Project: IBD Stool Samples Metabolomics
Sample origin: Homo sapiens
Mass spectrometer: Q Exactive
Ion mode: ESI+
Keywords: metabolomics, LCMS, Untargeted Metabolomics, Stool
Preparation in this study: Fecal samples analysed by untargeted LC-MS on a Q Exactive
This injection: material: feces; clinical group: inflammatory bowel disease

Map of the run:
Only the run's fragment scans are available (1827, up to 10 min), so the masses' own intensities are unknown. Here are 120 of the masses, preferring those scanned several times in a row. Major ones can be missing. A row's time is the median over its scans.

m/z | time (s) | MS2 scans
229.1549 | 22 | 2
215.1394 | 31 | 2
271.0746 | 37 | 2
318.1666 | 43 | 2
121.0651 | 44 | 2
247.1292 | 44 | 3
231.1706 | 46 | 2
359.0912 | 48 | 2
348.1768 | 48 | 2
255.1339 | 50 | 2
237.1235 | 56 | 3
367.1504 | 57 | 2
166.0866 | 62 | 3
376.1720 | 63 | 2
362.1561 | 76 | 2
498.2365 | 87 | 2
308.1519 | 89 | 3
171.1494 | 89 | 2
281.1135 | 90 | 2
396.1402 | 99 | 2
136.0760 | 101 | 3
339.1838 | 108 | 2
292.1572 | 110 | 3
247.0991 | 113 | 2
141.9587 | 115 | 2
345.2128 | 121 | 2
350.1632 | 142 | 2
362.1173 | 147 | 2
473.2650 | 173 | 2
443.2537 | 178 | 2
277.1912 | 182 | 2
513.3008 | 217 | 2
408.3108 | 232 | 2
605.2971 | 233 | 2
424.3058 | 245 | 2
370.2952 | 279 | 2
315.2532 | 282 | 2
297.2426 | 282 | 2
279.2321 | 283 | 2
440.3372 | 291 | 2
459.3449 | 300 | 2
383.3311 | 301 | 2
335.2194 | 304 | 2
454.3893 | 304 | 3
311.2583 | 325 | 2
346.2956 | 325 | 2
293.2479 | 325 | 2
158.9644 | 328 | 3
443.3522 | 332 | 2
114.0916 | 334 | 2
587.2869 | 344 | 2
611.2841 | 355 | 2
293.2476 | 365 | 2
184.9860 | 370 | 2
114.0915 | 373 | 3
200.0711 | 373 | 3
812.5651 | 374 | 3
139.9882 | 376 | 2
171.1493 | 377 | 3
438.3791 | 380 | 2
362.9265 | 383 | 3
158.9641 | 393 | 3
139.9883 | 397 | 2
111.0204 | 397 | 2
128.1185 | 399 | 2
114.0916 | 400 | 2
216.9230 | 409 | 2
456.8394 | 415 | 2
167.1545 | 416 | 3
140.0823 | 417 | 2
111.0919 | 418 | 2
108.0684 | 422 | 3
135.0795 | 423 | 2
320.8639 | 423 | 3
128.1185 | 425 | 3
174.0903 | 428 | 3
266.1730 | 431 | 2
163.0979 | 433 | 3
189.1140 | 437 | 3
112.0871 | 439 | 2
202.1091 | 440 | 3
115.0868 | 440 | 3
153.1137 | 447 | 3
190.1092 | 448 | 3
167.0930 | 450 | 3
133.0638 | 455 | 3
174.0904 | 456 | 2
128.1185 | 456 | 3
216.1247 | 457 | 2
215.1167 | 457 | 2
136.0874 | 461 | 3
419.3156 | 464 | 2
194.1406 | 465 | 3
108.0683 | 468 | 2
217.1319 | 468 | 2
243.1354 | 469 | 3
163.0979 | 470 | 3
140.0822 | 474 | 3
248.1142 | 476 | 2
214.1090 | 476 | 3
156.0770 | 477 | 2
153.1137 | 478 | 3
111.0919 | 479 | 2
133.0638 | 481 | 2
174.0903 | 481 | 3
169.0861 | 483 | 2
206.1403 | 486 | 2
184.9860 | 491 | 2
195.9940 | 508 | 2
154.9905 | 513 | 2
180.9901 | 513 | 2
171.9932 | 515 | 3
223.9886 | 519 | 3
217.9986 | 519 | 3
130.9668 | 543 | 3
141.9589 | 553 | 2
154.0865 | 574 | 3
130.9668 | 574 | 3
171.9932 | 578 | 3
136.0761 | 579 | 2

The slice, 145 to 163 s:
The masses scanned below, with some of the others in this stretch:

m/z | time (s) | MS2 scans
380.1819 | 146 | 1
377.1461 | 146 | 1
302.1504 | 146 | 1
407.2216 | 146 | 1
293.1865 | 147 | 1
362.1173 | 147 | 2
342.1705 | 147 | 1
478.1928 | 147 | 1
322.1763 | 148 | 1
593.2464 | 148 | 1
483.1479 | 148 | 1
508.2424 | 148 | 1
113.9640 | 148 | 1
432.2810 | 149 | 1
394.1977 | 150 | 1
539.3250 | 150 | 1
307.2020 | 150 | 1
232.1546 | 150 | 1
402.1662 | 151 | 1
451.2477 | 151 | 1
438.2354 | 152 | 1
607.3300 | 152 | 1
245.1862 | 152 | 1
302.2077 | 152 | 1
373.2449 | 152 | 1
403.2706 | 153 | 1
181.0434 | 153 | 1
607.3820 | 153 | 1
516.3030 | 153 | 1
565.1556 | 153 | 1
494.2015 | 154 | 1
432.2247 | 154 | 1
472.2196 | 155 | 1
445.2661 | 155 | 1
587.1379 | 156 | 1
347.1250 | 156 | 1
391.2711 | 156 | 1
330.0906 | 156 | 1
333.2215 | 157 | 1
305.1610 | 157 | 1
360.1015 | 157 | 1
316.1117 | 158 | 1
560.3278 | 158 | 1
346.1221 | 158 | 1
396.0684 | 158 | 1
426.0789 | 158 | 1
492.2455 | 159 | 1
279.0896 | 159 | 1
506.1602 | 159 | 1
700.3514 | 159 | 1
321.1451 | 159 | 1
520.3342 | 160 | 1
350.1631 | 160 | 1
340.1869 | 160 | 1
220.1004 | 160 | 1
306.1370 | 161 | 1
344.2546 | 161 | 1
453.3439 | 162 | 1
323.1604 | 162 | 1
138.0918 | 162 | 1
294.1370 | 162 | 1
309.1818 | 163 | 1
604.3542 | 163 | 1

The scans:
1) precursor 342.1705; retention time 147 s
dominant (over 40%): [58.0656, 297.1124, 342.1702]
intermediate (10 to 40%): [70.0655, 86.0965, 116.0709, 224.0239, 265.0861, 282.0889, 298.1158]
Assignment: Composition C20H24NO4+; not identified further.
Annotated peaks: 58.0656 C3H8N+; 70.0655 C4H8N+; 86.0965 C5H12N+; 116.0709 C5H10NO2+; 265.0861 C17H13O3+; 282.0889 C17H14O4+•; 297.1124 C18H17O4+; 342.1702 precursor

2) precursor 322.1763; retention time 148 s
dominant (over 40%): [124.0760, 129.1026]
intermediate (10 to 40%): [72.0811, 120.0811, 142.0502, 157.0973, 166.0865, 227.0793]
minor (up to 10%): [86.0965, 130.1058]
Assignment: C16H24N3O4+; most likely C16H23N3O4 as [M+H]+. No structure assigned.
Annotated peaks: 72.0811 C4H10N+; 86.0965 C5H12N+; 120.0811 C8H10N+; 124.0760 C7H10NO+; 129.1026 C6H13N2O+; 142.0502 C6H8NO3+; 157.0973 C7H13N2O2+; 166.0865 C9H12NO2+

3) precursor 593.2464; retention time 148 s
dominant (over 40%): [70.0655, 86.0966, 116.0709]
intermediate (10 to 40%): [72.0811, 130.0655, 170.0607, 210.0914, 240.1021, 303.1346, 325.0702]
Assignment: Low-mass fragments fit 130.0655 C9H8N+, 116.0709 C5H10NO2+, 86.0966 C5H12N+, 72.0811 C4H10N+, 70.0655 C4H8N+. Possible markers: 130.0655 (indole methylene), 86.0966 (leucine or isoleucine immonium), 70.0655 (proline immonium). Formula: undetermined. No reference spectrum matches.

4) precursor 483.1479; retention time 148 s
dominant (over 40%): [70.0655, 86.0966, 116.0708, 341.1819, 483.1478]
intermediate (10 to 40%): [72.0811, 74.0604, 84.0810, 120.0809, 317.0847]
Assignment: Low-mass fragments fit 120.0809 C8H10N+, 116.0708 C5H10NO2+, 86.0966 C5H12N+, 84.0810 C5H10N+, 74.0604 C3H8NO+, 72.0811 C4H10N+, 70.0655 C4H8N+. Possible markers: 120.0809 (phenylalanine immonium), 86.0966 (leucine or isoleucine immonium), 84.0810 (lysine or pipecolate immonium). Formula: undetermined. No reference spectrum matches.

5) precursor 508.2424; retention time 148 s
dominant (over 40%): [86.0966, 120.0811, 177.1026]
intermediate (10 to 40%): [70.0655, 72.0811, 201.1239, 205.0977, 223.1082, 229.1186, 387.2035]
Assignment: Low-mass fragments fit 120.0811 C8H10N+, 86.0966 C5H12N+, 72.0811 C4H10N+, 70.0655 C4H8N+. Possible markers: 120.0811 (phenylalanine immonium), 86.0966 (leucine or isoleucine immonium), 70.0655 (proline immonium). Tentative formulas, best first: C26H35N3NaO6+ 0.10. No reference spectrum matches.

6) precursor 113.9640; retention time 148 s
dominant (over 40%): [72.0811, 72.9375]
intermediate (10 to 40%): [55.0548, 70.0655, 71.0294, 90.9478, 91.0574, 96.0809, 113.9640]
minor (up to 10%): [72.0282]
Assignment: Formula: undetermined. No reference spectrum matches.

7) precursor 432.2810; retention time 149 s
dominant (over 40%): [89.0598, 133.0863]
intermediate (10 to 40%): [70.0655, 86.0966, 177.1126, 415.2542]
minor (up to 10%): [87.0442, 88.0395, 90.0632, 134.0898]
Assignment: Likely Nonaethylene glycol, OCCOCCOCCOCCOCCOCCOCCOCCOCCO (C18H38O10, [M+NH4]+). Class: Organooxygen compounds.
Candidates for C18H38O10 [M+NH4]+, with the chance of each: 0.85 Nonaethylene glycol, OCCOCCOCCOCCOCCOCCOCCOCCOCCO; 0.15 not listed
Annotated peaks: 87.0442 C4H7O2+; 89.0598 C4H9O2+; 133.0863 C6H13O3+; 177.1126 C8H17O4+; 415.2542 C18H39O10+

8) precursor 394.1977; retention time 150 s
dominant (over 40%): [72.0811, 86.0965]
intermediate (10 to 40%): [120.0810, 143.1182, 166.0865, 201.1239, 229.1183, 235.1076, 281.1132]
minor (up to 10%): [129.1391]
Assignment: C19H28N3O6+; most likely C19H27N3O6 as [M+H]+. No structure assigned.
Annotated peaks: 72.0811 C4H10N+; 86.0965 C5H12N+; 120.0810 C8H10N+; 129.1391 C7H17N2+; 143.1182 C7H15N2O+; 166.0865 C9H12NO2+; 201.1239 C9H17N2O3+; 229.1183 C10H17N2O4+; 235.1076 C12H15N2O3+; 281.1132 C13H17N2O5+

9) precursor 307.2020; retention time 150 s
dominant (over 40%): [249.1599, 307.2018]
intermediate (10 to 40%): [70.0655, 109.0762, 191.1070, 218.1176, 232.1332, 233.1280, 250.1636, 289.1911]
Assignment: C17H27N2O3+; most likely C17H26N2O3 as [M+H]+. No structure assigned.
Annotated peaks: 70.0655 C4H8N+; 109.0762 C6H9N2+; 191.1070 C12H15O2+; 218.1176 C13H16NO2+; 232.1332 C14H18NO2+; 233.1280 C13H17N2O2+; 249.1599 C14H21N2O2+; 289.1911 C17H25N2O2+; 307.2018 precursor

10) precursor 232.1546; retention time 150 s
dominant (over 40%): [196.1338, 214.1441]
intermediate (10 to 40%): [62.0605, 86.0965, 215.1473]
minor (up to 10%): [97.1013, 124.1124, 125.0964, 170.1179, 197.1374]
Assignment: Composition C11H22NO4+; not identified further. Class: Hydroxy acids and derivatives.
Annotated peaks: 62.0605 C2H8NO+; 86.0965 C5H12N+; 97.1013 C7H13+; 124.1124 C8H14N+; 125.0964 C8H13O+; 196.1338 C11H18NO2+; 214.1441 C11H20NO3+

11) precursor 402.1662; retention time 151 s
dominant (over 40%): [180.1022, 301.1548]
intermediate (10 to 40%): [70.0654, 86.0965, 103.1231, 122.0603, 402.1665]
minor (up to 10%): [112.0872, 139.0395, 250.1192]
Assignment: Ion formula probably C20H24N3O6+.
Candidates for C20H23N3O6 [M+H]+, with the chance of each: 0.10 CN(CC1COc2ccccc2O1)C(=O)CN1C(=O)C(=O)N(C2CCCC2)C1=O; 0.90 not listed
Annotated peaks: 70.0654 C4H8N+; 86.0965 C5H12N+; 103.1231 C5H15N2+; 112.0872 C5H10N3+; 122.0603 C7H8NO+; 139.0395 C7H7O3+; 180.1022 C10H14NO2+; 250.1192 C12H16N3O3+; 301.1548 C17H21N2O3+; 402.1665 precursor

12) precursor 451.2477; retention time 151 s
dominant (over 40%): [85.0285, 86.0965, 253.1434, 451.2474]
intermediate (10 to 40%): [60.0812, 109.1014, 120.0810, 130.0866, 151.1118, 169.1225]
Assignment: Low-mass fragments fit 169.1225 C10H17O2+, 151.1118 C10H15O+, 130.0866 C6H12NO2+, 120.0810 C8H10N+, 109.1014 C8H13+, 86.0965 C5H12N+, 85.0285 C4H5O2+, 60.0812 C3H10N+. Possible markers: 120.0810 (phenylalanine immonium), 86.0965 (leucine or isoleucine immonium), 85.0285 (the acylcarnitine marker). Tentative formulas, best first: C20H39N2O7S+ 0.13. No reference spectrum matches.

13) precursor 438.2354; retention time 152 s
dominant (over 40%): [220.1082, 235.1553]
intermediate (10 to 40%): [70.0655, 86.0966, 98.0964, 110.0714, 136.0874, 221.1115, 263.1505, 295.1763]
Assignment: Mass differences fit C8H13NO5 to 235.1553. Low-mass fragments fit 136.0874 C7H10N3+, 110.0714 C5H8N3+, 98.0964 C6H12N+, 86.0966 C5H12N+, 70.0655 C4H8N+. Possible markers: 110.0714 (histidine immonium), 86.0966 (leucine or isoleucine immonium), 70.0655 (proline immonium). Tentative formulas, best first: C20H32N5O6+ 0.37. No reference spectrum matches.

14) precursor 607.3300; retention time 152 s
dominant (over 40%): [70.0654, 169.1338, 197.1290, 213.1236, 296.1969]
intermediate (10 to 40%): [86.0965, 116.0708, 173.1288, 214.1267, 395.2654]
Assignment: Tentative formulas, best first: C25H47N6O11+ 0.79. Top candidate: [M+H]+ of C25H46N6O11. Under C25H47N6O11+: fragments: 296.1969 C15H26N3O3+, 213.1236 C10H17N2O3+, 197.1290 C10H17N2O2+, 173.1288 C8H17N2O2+, 169.1338 C9H17N2O+, 116.0708 C5H10NO2+, 86.0965 C5H12N+, 70.0654 C4H8N+. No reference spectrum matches.

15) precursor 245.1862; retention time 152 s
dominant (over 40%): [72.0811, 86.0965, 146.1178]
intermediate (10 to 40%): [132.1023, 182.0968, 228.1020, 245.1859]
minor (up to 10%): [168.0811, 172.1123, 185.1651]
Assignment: C12H25N2O3+; most likely C12H24N2O3 as [M+H]+. No structure assigned.
Annotated peaks: 72.0811 C4H10N+; 86.0965 C5H12N+; 132.1023 C6H14NO2+; 146.1178 C7H16NO2+; 185.1651 C10H21N2O+; 245.1859 precursor

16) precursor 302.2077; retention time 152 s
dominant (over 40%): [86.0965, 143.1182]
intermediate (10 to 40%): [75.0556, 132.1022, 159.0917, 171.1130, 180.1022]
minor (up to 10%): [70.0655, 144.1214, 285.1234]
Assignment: C14H28N3O4+; most likely C14H27N3O4 as [M+H]+. No structure assigned.
Candidates for C14H27N3O4 [M+H]+, with the chance of each: 0.17 Gly-Ile-Ile, CCC(C)C(NC(=O)C(NC(=O)CN)C(C)CC)C(=O)O; 0.05 Gly-Leu-Ile, CCC(C)C(NC(=O)C(CC(C)C)NC(=O)CN)C(=O)O; 0.04 Gly-Ile-Leu, CCC(C)C(NC(=O)CN)C(=O)NC(CC(C)C)C(=O)O; 0.74 not listed
Annotated peaks: 70.0655 C4H8N+; 75.0556 C2H7N2O+; 86.0965 C5H12N+; 132.1022 C6H14NO2+; 143.1182 C7H15N2O+; 159.0917 C10H11N2+; 171.1130 C8H15N2O2+

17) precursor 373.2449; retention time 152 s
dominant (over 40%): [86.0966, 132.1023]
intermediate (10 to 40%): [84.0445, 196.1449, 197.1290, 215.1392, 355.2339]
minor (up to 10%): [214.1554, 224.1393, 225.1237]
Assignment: [M+H]+ of C17H32N4O5; a weak lead is Gln-Leu-Ile, CCC(C)C(NC(=O)C(CC(C)C)NC(=O)C(N)CCC(N)=O)C(=O)O or something close to it.
Annotated peaks: 84.0445 C4H6NO+; 86.0966 C5H12N+; 132.1023 C6H14NO2+; 196.1449 C10H18N3O+; 197.1290 C10H17N2O2+; 214.1554 C10H20N3O2+; 215.1392 C10H19N2O3+; 224.1393 C11H18N3O2+; 225.1237 C11H17N2O3+; 355.2339 C17H31N4O4+

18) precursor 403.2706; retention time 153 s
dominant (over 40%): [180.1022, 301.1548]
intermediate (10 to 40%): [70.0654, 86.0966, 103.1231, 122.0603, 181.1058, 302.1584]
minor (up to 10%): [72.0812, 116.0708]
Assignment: Low-mass fragments fit 122.0603 C7H8NO+, 116.0708 C5H10NO2+, 103.1231 C5H15N2+, 86.0966 C5H12N+, 72.0812 C4H10N+, 70.0654 C4H8N+. Possible markers: 86.0966 (leucine or isoleucine immonium), 70.0654 (proline immonium). Tentative formulas, best first: C22H35N4O3+ 0.35. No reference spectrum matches.

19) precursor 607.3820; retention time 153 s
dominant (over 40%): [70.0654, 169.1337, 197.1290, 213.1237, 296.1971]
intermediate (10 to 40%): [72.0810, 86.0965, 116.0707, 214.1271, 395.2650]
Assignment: [M+H]+ of C30H50N6O7; a weak lead is CC(C)C(NC(=O)C1CCCN1)C(=O)NC(C(=O)NC(C(=O)N1CCCC1C(=O)N1CCCC1C(=O)O)C(C)C)C(C)C or something close to it.
Annotated peaks: 70.0654 C4H8N+; 72.0810 C4H10N+; 86.0965 C5H12N+; 116.0707 C5H10NO2+; 169.1337 C9H17N2O+; 197.1290 C10H17N2O2+; 213.1237 C10H17N2O3+; 296.1971 C15H26N3O3+; 395.2650 C20H35N4O4+

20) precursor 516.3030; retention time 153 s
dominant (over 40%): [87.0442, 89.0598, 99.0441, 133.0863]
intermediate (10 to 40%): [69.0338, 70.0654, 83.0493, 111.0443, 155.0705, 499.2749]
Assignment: Ion formula probably C22H46NO12+.
Annotated peaks: 69.0338 C4H5O+; 83.0493 C5H7O+; 87.0442 C4H7O2+; 89.0598 C4H9O2+; 99.0441 C5H7O2+; 111.0443 C6H7O2+; 133.0863 C6H13O3+; 155.0705 C8H11O3+; 499.2749 C22H43O12+

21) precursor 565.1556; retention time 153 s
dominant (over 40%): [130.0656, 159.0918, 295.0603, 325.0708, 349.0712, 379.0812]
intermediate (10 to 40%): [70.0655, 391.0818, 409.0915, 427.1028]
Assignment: Low-mass fragments fit 159.0918 C10H11N2+, 130.0656 C9H8N+, 70.0655 C4H8N+. Possible markers: 159.0918 (tryptophan immonium), 130.0656 (indole methylene), 70.0655 (proline immonium). Formula: undetermined. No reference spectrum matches.

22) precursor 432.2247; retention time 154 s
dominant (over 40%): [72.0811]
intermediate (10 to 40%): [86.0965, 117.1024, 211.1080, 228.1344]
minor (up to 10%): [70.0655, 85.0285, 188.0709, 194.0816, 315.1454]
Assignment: Likely CC(C)C(N)C(=O)NC(CCC(N)=O)C(=O)NC(Cc1c[nH]c2ccccc12)C(=O)O or a close isomer (C21H29N5O5, [M+H]+).
Annotated peaks: 70.0655 C4H8N+; 72.0811 C4H10N+; 85.0285 C4H5O2+; 86.0965 C5H12N+; 117.1024 C5H13N2O+; 188.0709 C11H10NO2+; 194.0816 C10H12NO3+; 211.1080 C10H15N2O3+; 228.1344 C10H18N3O3+; 315.1454 C16H19N4O3+

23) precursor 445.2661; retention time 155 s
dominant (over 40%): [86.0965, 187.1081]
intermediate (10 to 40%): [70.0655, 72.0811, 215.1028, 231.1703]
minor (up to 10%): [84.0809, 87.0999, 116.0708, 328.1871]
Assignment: C20H37N4O7+; most likely C20H36N4O7 as [M+H]+. No structure assigned. Class: Polypeptides.
Candidates for C20H36N4O7 [M+H]+, with the chance of each: 0.16 CC(C)CC(NC(=O)C(NC(=O)C(N)CC(=O)O)C(C)C)C(=O)NC(C(=O)O)C(C)C (in silico); 0.03 CCC(C)C(NC(=O)C(NC(=O)C(N)CC(=O)O)C(C)C)C(=O)NC(C(=O)O)C(C)C (in silico); 0.81 not listed
Annotated peaks: 70.0655 C4H8N+; 72.0811 C4H10N+; 84.0809 C5H10N+; 86.0965 C5H12N+; 116.0708 C5H10NO2+; 187.1081 C8H15N2O3+; 215.1028 C9H15N2O4+; 231.1703 C11H23N2O3+; 328.1871 C15H26N3O5+

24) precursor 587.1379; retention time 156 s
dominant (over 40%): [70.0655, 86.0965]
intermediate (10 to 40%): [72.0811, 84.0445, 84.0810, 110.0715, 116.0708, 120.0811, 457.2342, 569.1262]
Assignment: Low-mass fragments fit 120.0811 C8H10N+, 116.0708 C5H10NO2+, 110.0715 C5H8N3+, 86.0965 C5H12N+, 84.0810 C5H10N+, 84.0445 C4H6NO+, 72.0811 C4H10N+, 70.0655 C4H8N+. Possible markers: 120.0811 (phenylalanine immonium), 86.0965 (leucine or isoleucine immonium), 70.0655 (proline immonium). Formula: undetermined. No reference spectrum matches.

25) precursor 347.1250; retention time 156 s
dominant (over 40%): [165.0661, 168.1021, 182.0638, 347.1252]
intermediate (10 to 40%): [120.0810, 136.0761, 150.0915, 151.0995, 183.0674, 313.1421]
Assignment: Ion formula probably C17H19N2O6+. A better scan would help confirm this.
Annotated peaks: 120.0810 C8H10N+; 136.0761 C8H10NO+; 150.0915 C9H12NO+; 151.0995 C9H13NO+•; 165.0661 C8H9N2O2+; 168.1021 C9H14NO2+; 347.1252 precursor

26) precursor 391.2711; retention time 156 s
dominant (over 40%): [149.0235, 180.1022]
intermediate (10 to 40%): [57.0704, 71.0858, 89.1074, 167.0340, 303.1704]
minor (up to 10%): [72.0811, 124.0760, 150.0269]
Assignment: Low-mass fragments fit 124.0760 C7H10NO+, 89.1074 C4H13N2+, 72.0811 C4H10N+, 71.0858 C5H11+, 57.0704 C4H9+. Tentative formulas, best first: C21H35N4O3+ 0.26. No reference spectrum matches.

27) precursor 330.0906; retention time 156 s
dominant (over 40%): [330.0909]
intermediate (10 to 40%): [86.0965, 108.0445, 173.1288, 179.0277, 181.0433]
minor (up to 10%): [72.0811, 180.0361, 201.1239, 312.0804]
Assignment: C16H16N3O3S+; most likely C16H15N3O3S as [M+H]+. No structure assigned.
Annotated peaks: 72.0811 C4H10N+; 108.0445 C6H6NO+; 179.0277 C8H7N2OS+; 180.0361 C8H8N2OS+•; 181.0433 C8H9N2OS+; 312.0804 C16H14N3O2S+; 330.0909 precursor

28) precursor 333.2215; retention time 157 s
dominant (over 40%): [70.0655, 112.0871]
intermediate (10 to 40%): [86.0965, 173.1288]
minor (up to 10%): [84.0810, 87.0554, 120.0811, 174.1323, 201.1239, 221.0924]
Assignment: C15H30N3O5+; most likely C15H29N3O5 as [M+H]+. No structure assigned. What was isolated is the M+1 isotope of that ion.

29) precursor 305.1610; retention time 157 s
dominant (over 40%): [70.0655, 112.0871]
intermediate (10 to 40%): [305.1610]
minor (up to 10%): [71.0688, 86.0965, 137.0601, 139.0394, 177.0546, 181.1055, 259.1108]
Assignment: Ion formula probably C15H21N4O3+.
Candidates for C15H20N4O3 [M+H]+, with the chance of each: 0.13 COc1cc(C=CC(=O)NC2CCCN2C(=N)N)ccc1O (in silico); 0.87 not listed
Annotated peaks: 70.0655 C4H8N+; 86.0965 C5H12N+; 112.0871 C5H10N3+; 139.0394 C7H7O3+; 305.1610 precursor

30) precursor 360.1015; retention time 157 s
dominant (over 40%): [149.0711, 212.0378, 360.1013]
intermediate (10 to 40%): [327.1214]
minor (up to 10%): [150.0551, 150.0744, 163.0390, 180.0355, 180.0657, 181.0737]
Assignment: Level 2: Omeprazole sulfide 5-carboxylic acid | C17H17N3O4S | [M+H]+ | COc1ccc2[nH]c(SCc3ncc(C(=O)O)c(OC)c3C)nc2c1.
Annotated peaks: 149.0711 C8H9N2O+; 150.0551 C8H8NO2+; 180.0657 C9H10NO3+; 212.0378 C9H10NO3S+; 327.1214 C17H17N3O4+•; 360.1013 precursor

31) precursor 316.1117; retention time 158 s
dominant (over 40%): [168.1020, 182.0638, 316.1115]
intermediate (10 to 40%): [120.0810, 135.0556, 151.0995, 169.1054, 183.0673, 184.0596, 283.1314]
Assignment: Likely 5-O-Desmethyl Omeprazole Sulfide, COc1c(C)cnc(CSc2nc3ccc(O)cc3[nH]2)c1C (C16H17N3O2S, [M+H]+). Class: Benzimidazoles.
Candidates for C16H17N3O2S [M+H]+, with the chance of each: 0.77 5-O-Desmethyl Omeprazole Sulfide, COc1c(C)cnc(CSc2nc3ccc(O)cc3[nH]2)c1C; 0.23 not listed
Annotated peaks: 120.0810 C8H10N+; 135.0556 C7H7N2O+; 151.0995 C9H13NO+•; 168.1020 C9H14NO2+; 182.0638 C9H12NOS+; 283.1314 C16H17N3O2+•; 316.1115 precursor

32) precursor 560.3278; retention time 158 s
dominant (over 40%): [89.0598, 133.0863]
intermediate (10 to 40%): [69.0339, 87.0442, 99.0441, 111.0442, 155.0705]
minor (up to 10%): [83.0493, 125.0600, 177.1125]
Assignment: C24H50NO13+; most likely C24H46O13 as [M+NH4]+. No structure assigned.
Annotated peaks: 69.0339 C4H5O+; 83.0493 C5H7O+; 87.0442 C4H7O2+; 89.0598 C4H9O2+; 99.0441 C5H7O2+; 111.0442 C6H7O2+; 125.0600 C7H9O2+; 133.0863 C6H13O3+; 155.0705 C8H11O3+; 177.1125 C8H17O4+

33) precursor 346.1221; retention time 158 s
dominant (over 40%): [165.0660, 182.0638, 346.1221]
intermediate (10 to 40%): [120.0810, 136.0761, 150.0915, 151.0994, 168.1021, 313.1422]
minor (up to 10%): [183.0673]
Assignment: Composition C17H20N3O3S+; not identified further. Class: Benzimidazoles.
Annotated peaks: 120.0810 C8H10N+; 136.0761 C8H10NO+; 150.0915 C9H12NO+; 151.0994 C9H13NO+•; 165.0660 C8H9N2O2+; 168.1021 C9H14NO2+; 182.0638 C9H12NOS+; 313.1422 C17H19N3O3+•; 346.1221 precursor

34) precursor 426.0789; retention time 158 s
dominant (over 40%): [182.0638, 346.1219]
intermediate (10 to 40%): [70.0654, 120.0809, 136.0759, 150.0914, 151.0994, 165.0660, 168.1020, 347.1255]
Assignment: C17H20N3O6S2+; most likely C17H19N3O6S2 as [M+H]+. No structure assigned.
Annotated peaks: 70.0654 C4H8N+; 120.0809 C8H10N+; 136.0759 C8H10NO+; 150.0914 C9H12NO+; 151.0994 C9H13NO+•; 165.0660 C8H9N2O2+; 168.1020 C9H14NO2+; 182.0638 C9H12NOS+; 346.1219 C17H20N3O3S+

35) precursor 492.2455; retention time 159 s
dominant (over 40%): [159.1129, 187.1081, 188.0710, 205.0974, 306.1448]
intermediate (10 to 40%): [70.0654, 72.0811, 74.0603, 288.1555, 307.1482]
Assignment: C23H34N5O7+; most likely C23H33N5O7 as [M+H]+. No structure assigned.
Candidates for C23H33N5O7 [M+H]+, with the chance of each: 0.21 CC(C)C(NC(=O)C(N)CO)C(=O)NC(C(=O)NC(Cc1c[nH]c2ccccc12)C(=O)O)C(C)O (in silico); 0.79 not listed
Annotated peaks: 70.0654 C4H8N+; 72.0811 C4H10N+; 74.0603 C3H8NO+; 159.1129 C7H15N2O2+; 187.1081 C8H15N2O3+; 188.0710 C11H10NO2+; 205.0974 C11H13N2O2+; 288.1555 C12H22N3O5+; 306.1448 C15H20N3O4+

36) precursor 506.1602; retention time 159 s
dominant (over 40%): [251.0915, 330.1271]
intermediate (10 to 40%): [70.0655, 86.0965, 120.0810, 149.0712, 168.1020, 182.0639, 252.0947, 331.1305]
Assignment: Mass differences fit C6H8O6 to 330.1271. Low-mass fragments fit 120.0810 C8H10N+, 86.0965 C5H12N+, 70.0655 C4H8N+. Possible markers: 86.0965 (leucine or isoleucine immonium), 70.0655 (proline immonium). Formula: undetermined. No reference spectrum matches.

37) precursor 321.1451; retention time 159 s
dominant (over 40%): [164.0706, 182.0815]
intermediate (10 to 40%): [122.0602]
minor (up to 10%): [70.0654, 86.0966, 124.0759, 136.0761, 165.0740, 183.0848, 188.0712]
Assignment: Composition C16H21N2O5+; not identified further.
Annotated peaks: 122.0602 C7H8NO+; 136.0761 C8H10NO+; 164.0706 C9H10NO2+; 182.0815 C9H12NO3+

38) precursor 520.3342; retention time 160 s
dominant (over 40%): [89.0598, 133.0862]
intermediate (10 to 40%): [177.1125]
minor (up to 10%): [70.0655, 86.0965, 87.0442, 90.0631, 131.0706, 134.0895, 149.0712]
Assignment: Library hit: undecaethylene glycol; C22H46O12; [M+NH4]+; OCCOCCOCCOCCOCCOCCOCCOCCOCCOCCOCCO.
Annotated peaks: 87.0442 C4H7O2+; 89.0598 C4H9O2+; 131.0706 C6H11O3+; 133.0862 C6H13O3+; 177.1125 C8H17O4+

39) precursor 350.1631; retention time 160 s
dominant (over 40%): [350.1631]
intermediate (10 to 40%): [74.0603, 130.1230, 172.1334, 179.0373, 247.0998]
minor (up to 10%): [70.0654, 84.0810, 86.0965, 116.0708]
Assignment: [M+H]+ of C18H24ClN3O2; a weak lead is CC(=O)N(CCO)CCCC(C)Nc1ccnc2cc(Cl)ccc12 or something close to it. Class: Quinolines and derivatives.
Candidates for C18H24ClN3O2 [M+H]+, with the chance of each: 0.33 CC(=O)N(CCO)CCCC(C)Nc1ccnc2cc(Cl)ccc12; 0.06 CC(=O)OCCNCCCC(C)Nc1ccnc2cc(Cl)ccc12 (in silico); 0.61 not listed
Annotated peaks: 70.0654 C4H8N+; 74.0603 C3H8NO+; 84.0810 C5H10N+; 86.0965 C5H12N+; 116.0708 C5H10NO2+; 130.1230 C7H16NO+; 172.1334 C9H18NO2+; 179.0373 C9H8ClN2+; 247.0998 C14H16ClN2+; 350.1631 precursor

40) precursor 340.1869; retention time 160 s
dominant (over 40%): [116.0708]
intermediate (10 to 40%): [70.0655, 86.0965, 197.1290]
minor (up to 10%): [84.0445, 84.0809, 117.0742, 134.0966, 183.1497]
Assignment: [M+H]+ of C16H25N3O5; a weak lead is CCC(C)C(NC(=O)C1CCC(=O)N1)C(=O)N1CCCC1C(=O)O or something close to it.
Annotated peaks: 70.0655 C4H8N+; 84.0445 C4H6NO+; 86.0965 C5H12N+; 116.0708 C5H10NO2+; 197.1290 C10H17N2O2+

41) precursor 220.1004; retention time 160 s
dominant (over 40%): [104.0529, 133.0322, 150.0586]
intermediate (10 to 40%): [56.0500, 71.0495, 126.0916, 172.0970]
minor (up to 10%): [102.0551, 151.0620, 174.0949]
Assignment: [M+H]+, C9H17NO3S, CCCC(=O)NC(CCSC)C(=O)O, Met-C4:0 [level 2].
Annotated peaks: 56.0500 C3H6N+; 71.0495 C4H7O+; 102.0551 C4H8NO2+; 104.0529 C4H10NS+; 126.0916 C7H12NO+; 133.0322 C5H9O2S+; 150.0586 C5H12NO2S+; 172.0970 C8H14NO3+; 174.0949 C8H16NOS+

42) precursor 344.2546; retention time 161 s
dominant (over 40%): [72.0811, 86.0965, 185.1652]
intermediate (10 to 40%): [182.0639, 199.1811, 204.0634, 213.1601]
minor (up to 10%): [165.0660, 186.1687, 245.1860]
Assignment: C17H34N3O4+; most likely C17H33N3O4 as [M+H]+. No structure assigned.
Candidates for C17H33N3O4 [M+H]+, with the chance of each: 0.06 Val-Ile-Ile, CCC(C)C(NC(=O)C(NC(=O)C(N)C(C)C)C(C)CC)C(=O)O; 0.04 Val-Ile-Leu, CCC(C)C(NC(=O)C(N)C(C)C)C(=O)NC(CC(C)C)C(=O)O; 0.03 Val-Leu-Ile, CCC(C)C(NC(=O)C(CC(C)C)NC(=O)C(N)C(C)C)C(=O)O; 0.87 not listed
Annotated peaks: 72.0811 C4H10N+; 86.0965 C5H12N+; 165.0660 C8H9N2O2+; 185.1652 C10H21N2O+; 199.1811 C11H23N2O+; 213.1601 C11H21N2O2+; 245.1860 C12H25N2O3+

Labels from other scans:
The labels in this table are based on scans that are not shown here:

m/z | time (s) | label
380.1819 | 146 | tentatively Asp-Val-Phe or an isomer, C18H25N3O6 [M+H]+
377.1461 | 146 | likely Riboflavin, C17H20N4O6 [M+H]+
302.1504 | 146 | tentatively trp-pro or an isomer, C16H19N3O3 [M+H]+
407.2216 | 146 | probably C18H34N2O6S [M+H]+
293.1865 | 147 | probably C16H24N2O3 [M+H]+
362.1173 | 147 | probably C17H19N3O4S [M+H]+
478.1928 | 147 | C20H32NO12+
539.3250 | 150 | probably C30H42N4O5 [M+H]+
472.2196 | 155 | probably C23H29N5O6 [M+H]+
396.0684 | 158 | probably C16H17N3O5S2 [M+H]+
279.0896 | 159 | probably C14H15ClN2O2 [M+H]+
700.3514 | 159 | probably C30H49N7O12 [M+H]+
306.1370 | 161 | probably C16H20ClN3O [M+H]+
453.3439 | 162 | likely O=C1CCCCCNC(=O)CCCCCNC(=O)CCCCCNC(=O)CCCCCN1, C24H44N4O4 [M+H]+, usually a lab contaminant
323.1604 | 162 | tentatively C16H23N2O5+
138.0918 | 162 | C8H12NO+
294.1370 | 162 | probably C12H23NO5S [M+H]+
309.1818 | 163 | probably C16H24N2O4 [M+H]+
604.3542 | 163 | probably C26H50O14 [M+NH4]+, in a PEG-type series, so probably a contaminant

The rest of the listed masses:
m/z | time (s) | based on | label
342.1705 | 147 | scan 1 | C20H24NO4+
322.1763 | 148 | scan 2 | probably C16H23N3O4 [M+H]+
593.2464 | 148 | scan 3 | unassigned
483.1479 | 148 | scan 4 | unassigned
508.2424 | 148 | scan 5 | unassigned
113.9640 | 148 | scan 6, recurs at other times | unassigned (perhaps background, or a peak's tail)
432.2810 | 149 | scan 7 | likely Nonaethylene glycol, C18H38O10 [M+NH4]+, usually a lab contaminant
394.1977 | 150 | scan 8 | probably C19H27N3O6 [M+H]+
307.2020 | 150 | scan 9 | probably C17H26N2O3 [M+H]+
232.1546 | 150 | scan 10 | C11H22NO4+
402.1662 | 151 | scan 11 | tentatively C20H24N3O6+
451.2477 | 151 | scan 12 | unassigned
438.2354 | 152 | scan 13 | unassigned
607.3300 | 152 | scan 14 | unassigned
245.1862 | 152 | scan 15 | probably C12H24N2O3 [M+H]+
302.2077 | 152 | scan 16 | probably C14H27N3O4 [M+H]+
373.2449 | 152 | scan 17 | tentatively Gln-Leu-Ile or an isomer, C17H32N4O5 [M+H]+
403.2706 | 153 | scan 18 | unassigned
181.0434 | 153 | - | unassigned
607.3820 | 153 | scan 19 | tentatively CC(C)C(NC(=O)C1CCCN1)C(=O)NC(C(=O)NC(C(=O)N1CCCC1C(=O)N1CCCC1C(=O)O)C(C)C)C(C)C or an isomer, C30H50N6O7 [M+H]+
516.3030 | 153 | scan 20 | tentatively C22H46NO12+, in a PEG-type series, so probably a contaminant
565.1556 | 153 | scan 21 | unassigned
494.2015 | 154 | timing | probably [M+Na]+ of the molecule that gives 472.2196 (C23H29N5O6)
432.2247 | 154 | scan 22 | likely CC(C)C(N)C(=O)NC(CCC(N)=O)C(=O)NC(Cc1c[nH]c2ccccc12)C(=O)O or an isomer, C21H29N5O5 [M+H]+
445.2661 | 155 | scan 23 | probably C20H36N4O7 [M+H]+
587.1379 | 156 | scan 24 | unassigned
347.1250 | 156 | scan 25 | tentatively C17H19N2O6+
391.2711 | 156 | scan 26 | unassigned
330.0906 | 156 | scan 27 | probably C16H15N3O3S [M+H]+
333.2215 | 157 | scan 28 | perhaps an isotope peak of C15H30N3O5+
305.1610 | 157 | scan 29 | tentatively C15H21N4O3+
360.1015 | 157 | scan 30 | putatively Omeprazole sulfide 5-carboxylic acid, C17H17N3O4S [M+H]+
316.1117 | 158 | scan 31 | likely 5-O-Desmethyl Omeprazole Sulfide, C16H17N3O2S [M+H]+
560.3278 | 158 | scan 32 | probably C24H46O13 [M+NH4]+, in a PEG-type series, so probably a contaminant
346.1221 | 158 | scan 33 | C17H20N3O3S+
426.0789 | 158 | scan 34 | probably C17H19N3O6S2 [M+H]+
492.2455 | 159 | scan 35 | probably C23H33N5O7 [M+H]+
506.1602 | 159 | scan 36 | unassigned
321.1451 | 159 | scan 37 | C16H21N2O5+
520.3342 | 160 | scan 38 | putatively undecaethylene glycol, C22H46O12 [M+NH4]+, usually a lab contaminant
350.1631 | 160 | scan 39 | tentatively CC(=O)N(CCO)CCCC(C)Nc1ccnc2cc(Cl)ccc12 or an isomer, C18H24ClN3O2 [M+H]+
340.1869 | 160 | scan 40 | tentatively CCC(C)C(NC(=O)C1CCC(=O)N1)C(=O)N1CCCC1C(=O)O or an isomer, C16H25N3O5 [M+H]+
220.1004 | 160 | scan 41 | putatively Met-C4:0, C9H17NO3S [M+H]+
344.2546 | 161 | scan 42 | probably C17H33N3O4 [M+H]+

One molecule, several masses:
- At 155 s, 2 masses probably come from one molecule, C23H29N5O6: 472.2196 [M+H]+ and 494.2015 [M+Na]+.